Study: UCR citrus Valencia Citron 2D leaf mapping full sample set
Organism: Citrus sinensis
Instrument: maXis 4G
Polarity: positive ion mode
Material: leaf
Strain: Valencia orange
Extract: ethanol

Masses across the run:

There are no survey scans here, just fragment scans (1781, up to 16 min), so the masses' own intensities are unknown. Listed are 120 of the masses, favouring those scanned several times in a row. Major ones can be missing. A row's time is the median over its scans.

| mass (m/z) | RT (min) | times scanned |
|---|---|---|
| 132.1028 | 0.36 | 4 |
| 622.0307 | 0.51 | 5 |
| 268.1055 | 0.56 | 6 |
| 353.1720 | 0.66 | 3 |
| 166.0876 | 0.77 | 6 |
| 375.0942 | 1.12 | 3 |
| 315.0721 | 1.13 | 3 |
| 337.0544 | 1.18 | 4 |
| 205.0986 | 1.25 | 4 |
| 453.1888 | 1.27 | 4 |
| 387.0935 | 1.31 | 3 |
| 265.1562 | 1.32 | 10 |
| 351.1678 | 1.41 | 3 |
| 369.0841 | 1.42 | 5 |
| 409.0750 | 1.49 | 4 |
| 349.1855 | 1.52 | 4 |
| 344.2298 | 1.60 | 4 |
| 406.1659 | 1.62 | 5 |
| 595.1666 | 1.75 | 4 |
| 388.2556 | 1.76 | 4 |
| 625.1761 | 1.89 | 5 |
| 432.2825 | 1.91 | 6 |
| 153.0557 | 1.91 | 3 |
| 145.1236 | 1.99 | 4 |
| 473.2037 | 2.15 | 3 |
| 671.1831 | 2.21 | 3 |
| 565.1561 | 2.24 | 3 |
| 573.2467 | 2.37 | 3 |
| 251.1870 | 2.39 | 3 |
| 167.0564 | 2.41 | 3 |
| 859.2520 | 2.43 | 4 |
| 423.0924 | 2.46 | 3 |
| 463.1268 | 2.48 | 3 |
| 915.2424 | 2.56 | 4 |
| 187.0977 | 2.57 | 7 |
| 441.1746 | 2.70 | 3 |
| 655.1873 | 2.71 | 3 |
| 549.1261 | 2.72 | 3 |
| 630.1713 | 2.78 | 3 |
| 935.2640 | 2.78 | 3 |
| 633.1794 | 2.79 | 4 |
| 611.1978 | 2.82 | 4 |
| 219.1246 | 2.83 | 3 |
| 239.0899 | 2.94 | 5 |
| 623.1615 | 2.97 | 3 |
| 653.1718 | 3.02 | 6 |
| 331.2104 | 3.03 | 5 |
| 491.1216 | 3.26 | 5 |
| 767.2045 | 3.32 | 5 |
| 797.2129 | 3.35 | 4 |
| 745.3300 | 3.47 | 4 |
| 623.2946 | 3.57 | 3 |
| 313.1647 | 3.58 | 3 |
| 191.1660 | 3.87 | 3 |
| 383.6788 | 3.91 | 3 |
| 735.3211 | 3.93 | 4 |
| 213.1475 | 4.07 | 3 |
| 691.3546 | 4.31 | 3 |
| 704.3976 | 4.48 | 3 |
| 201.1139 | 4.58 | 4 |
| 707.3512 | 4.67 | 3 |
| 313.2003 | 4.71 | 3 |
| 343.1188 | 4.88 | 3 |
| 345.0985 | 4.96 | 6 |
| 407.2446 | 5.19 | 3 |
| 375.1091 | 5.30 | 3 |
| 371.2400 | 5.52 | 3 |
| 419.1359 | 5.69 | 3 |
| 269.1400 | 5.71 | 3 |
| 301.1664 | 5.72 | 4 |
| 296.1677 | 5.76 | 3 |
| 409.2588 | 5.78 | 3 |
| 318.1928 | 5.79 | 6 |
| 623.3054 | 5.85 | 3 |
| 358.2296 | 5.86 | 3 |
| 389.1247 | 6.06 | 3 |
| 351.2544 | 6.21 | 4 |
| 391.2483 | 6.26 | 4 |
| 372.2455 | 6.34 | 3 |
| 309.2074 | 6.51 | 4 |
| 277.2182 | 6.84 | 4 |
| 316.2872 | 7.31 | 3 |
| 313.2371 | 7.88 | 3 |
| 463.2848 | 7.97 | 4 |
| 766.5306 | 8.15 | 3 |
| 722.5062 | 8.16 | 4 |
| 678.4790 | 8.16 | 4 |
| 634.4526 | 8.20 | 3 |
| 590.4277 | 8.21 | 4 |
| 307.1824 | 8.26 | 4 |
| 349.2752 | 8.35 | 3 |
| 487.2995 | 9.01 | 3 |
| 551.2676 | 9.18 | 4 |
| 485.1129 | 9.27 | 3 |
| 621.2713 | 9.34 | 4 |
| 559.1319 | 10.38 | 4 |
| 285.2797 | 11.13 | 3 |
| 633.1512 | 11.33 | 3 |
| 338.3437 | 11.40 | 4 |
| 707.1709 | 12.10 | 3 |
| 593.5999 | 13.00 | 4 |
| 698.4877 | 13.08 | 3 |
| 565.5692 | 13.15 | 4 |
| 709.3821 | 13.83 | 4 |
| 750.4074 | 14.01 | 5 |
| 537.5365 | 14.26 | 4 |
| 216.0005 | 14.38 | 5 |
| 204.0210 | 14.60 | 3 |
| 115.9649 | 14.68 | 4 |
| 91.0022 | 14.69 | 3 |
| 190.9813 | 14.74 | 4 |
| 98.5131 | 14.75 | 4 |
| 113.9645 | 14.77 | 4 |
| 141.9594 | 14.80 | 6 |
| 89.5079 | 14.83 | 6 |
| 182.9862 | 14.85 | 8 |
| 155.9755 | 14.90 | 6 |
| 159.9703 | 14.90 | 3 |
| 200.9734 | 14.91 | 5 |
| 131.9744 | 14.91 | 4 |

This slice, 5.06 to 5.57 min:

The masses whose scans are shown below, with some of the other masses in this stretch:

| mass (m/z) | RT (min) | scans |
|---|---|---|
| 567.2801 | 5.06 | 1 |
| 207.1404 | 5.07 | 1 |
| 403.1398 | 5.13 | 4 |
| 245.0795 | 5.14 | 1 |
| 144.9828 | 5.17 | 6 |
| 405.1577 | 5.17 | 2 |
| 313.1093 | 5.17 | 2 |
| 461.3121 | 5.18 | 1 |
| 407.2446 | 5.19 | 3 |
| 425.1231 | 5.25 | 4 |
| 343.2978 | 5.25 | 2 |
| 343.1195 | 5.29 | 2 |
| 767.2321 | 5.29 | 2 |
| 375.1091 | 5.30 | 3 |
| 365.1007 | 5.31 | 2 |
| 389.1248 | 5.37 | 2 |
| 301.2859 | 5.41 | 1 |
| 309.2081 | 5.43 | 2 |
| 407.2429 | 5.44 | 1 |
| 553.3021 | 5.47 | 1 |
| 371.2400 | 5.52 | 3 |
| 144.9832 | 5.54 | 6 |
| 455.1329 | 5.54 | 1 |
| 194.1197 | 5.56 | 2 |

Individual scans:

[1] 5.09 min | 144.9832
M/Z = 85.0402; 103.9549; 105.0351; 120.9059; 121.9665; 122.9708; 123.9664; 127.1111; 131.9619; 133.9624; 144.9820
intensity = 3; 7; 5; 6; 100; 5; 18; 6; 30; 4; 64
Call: Likely inorganic or metal-containing ion.

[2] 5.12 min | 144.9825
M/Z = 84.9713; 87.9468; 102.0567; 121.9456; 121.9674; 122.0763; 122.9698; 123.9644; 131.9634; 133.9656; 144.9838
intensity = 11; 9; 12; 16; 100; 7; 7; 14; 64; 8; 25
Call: Likely inorganic or metal-containing ion.

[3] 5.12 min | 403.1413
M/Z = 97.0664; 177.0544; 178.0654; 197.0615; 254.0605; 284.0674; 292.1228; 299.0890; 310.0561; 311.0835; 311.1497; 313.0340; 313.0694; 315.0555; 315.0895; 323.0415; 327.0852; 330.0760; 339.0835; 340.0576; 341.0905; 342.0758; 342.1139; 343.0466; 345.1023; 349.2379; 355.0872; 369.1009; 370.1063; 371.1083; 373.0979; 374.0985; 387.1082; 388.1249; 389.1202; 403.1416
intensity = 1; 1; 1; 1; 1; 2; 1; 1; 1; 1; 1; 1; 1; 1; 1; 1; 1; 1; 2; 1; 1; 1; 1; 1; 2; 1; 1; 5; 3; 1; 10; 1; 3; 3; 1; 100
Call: Likely formula C21H22O8 ([M+H]+, ion C21H23O8+).

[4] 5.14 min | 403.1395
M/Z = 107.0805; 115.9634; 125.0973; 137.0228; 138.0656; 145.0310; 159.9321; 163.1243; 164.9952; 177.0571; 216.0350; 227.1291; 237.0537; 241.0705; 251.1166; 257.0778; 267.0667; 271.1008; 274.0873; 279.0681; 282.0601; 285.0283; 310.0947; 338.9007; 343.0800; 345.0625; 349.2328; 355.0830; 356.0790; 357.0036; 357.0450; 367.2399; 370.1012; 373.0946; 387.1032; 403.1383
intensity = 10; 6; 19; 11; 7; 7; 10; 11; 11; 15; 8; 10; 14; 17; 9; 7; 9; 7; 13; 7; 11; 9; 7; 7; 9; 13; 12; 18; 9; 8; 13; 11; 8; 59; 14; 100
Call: Tentative composition C21H23O8+.

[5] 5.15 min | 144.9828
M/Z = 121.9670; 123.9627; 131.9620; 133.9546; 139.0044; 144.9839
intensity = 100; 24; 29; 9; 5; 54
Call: The ion is C5H2N2NaS+. A better scan would help confirm this. Much of the strong signal is not assigned to this ion.

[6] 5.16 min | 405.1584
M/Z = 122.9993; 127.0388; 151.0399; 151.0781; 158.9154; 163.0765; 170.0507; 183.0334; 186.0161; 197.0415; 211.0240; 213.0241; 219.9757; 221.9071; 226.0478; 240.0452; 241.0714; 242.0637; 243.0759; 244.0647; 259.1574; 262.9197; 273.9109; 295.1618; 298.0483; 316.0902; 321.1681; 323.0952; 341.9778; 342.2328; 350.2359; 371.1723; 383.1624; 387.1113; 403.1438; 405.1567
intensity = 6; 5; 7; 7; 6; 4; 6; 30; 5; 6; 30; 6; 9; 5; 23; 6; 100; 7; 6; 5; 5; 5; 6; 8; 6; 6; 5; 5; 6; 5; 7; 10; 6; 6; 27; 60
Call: Likely formula C21H24O8 ([M+H]+, ion C21H25O8+). A better scan would help confirm this.
Peaks: m/z 127.0388 C6H7O3+; m/z 151.0399 C8H7O3+; m/z 211.0240 C9H7O6+; m/z 241.0714 C11H13O6+; m/z 321.1681 C18H25O5+ (loss of C3O3); m/z 405.1567 C21H25O8+ (precursor)
Candidates for C21H24O8 [M+H]+, with the chance of each: Citromitin, COc1ccc(C2CC(=O)c3c(OC)c(OC)c(OC)c(OC)c3O2)cc1OC: 0.29; COc1c(C)cc(C2CC(=O)c3c(OC)c(OC)c(OC)c(OC)c3O2)cc1O: 0.04; COc1ccc(C=CC(=O)c2c(O)c(OC)c(OC)c(OC)c2OC)cc1OC: 0.04; not listed: 0.63

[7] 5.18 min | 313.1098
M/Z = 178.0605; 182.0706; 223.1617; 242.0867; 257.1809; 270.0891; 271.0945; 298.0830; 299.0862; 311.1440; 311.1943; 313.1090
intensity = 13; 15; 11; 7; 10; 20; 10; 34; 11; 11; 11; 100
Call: Likely formula C18H16O5 ([M+H]+, ion C18H17O5+). A better scan would help confirm this.

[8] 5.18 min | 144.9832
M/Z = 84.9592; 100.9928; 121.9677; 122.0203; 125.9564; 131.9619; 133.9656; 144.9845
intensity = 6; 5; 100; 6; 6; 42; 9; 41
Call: The ion is C5H2N2NaS+. A better scan would help confirm this. Much of the strong signal is not assigned to this ion.

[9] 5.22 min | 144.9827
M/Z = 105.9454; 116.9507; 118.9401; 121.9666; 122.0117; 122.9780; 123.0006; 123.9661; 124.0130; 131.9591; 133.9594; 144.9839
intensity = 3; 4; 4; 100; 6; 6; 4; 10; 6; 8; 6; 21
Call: Likely inorganic or metal-containing ion.

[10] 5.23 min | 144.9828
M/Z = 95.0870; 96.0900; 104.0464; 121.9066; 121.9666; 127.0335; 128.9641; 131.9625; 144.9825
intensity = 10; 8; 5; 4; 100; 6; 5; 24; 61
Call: Likely inorganic or metal-containing ion.

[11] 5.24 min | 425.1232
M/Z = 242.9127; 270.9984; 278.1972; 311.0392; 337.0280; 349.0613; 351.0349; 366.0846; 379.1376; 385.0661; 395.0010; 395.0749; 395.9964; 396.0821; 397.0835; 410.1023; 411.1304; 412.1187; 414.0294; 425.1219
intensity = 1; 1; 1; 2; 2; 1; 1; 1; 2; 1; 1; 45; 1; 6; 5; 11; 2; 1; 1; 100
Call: Likely formula C21H22O8 ([M+Na]+, ion C21H22NaO8+). A better scan would help confirm this.
Peaks: m/z 395.0749 C19H16NaO8+ (loss of C2H6); m/z 425.1219 C21H22NaO8+ (precursor)

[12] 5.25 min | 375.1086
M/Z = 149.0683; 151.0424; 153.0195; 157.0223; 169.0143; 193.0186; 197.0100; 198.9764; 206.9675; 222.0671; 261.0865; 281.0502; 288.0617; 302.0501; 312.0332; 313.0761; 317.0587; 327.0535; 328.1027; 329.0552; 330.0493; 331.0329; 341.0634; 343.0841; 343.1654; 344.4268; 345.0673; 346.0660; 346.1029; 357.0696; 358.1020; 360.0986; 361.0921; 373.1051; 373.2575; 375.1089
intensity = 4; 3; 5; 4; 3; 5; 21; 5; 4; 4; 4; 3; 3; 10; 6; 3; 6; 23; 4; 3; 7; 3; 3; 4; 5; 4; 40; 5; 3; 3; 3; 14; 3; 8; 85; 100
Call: The ion is C19H19O8+. A better scan would help confirm this. Much of the strong signal is not assigned to this ion.

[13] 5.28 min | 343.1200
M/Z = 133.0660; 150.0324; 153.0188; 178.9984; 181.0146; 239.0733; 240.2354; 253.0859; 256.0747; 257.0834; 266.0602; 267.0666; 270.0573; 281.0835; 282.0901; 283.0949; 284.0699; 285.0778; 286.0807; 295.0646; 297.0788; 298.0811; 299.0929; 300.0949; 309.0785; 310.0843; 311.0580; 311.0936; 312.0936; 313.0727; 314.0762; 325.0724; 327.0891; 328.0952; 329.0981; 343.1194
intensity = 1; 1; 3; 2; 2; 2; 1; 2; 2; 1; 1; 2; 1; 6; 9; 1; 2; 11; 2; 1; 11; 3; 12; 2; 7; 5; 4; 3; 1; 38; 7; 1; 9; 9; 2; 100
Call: Likely formula C19H18O6 ([M+H]+, ion C19H19O6+). A better scan would help confirm this.
Peaks: m/z 153.0188 C7H5O4+; m/z 253.0859 C16H13O3+ (loss of C3H6O3); m/z 267.0666 C16H11O4+ (loss of C3H8O2); m/z 299.0929 C17H15O5+ (loss of C2H4O); m/z 313.0727 C17H13O6+ (loss of C2H6); m/z 343.1194 C19H19O6+ (precursor)

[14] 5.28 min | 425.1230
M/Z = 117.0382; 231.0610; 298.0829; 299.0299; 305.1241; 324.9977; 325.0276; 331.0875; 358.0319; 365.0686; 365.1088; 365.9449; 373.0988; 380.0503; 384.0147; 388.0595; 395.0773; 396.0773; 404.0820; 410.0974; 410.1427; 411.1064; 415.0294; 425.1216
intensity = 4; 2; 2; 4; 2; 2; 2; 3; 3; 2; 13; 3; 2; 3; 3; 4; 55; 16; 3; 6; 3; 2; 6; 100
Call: The ion is C21H22NaO8+. A better scan would help confirm this.

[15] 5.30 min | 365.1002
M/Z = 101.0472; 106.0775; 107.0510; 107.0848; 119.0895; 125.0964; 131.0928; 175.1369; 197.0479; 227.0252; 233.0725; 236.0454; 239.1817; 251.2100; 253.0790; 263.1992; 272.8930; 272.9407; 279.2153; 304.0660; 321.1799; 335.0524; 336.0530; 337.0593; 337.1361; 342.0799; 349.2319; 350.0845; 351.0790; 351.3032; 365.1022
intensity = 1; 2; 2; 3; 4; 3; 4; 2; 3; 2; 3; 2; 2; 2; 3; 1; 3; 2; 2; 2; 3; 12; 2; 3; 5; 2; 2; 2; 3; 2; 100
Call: Appears at about the same time as scan 13, and together they fit one molecule, C19H18O6, as [M+H]+ there and [M+Na]+ here. The ion is then C19H18NaO6+.

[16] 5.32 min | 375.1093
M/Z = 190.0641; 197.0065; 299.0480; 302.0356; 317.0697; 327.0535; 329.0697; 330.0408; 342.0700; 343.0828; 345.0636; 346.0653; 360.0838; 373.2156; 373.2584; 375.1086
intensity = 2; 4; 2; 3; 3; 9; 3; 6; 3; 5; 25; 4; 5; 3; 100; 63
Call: The ion is C19H19O8+. A better scan would help confirm this.

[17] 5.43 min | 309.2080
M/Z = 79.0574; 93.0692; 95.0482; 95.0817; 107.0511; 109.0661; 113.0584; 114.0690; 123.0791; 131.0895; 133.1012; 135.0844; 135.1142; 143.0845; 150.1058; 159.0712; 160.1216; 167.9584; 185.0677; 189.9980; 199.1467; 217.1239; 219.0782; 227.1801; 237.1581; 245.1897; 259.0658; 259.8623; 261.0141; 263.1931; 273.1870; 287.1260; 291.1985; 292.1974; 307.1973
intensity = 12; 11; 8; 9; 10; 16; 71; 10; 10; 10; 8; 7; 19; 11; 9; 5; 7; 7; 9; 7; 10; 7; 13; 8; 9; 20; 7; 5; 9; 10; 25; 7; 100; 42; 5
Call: The ion is C18H29O4+. A better scan would help confirm this.

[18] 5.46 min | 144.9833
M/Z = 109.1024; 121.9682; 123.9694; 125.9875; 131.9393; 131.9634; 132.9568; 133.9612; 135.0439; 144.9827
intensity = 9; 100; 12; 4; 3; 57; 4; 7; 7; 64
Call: Likely inorganic or metal-containing ion.

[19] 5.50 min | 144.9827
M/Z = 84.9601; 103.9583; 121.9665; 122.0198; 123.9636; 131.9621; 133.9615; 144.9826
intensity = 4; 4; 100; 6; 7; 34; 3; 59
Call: Likely inorganic or metal-containing ion.

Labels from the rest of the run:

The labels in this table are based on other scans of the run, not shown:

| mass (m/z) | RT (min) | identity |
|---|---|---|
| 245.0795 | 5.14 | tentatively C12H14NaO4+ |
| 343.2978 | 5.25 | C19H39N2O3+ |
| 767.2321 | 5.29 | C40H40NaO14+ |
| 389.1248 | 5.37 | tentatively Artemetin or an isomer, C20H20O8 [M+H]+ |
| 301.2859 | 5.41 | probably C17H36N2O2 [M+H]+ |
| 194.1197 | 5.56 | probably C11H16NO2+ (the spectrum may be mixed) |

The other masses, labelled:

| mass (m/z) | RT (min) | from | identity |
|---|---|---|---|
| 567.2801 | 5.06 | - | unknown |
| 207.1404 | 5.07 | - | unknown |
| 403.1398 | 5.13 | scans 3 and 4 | probably C21H22O8 [M+H]+ |
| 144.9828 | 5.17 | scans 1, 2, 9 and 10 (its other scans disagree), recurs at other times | probably an inorganic or metal-containing ion (perhaps background, or a peak's tail) |
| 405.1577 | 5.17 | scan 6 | probably C21H24O8 [M+H]+ |
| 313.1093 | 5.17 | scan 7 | probably C18H16O5 [M+H]+ |
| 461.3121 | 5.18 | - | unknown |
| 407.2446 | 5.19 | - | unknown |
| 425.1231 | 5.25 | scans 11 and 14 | probably C21H22O8 [M+Na]+ |
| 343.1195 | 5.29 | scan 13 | probably C19H18O6 [M+H]+ |
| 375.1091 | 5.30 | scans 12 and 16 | probably C19H19O8+ (the spectrum may be mixed) |
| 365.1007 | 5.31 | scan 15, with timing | probably [M+Na]+ of the molecule that gives 343.1195 (C19H18O6) |
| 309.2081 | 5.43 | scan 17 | probably C18H29O4+ |
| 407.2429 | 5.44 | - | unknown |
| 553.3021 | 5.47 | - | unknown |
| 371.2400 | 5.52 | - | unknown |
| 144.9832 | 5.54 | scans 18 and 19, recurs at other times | probably an inorganic or metal-containing ion (perhaps background, or a peak's tail) |
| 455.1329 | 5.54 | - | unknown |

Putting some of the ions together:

- At 5.29 min, 2 masses probably come from one molecule, C19H18O6: 343.1195 [M+H]+ and 365.1007 [M+Na]+.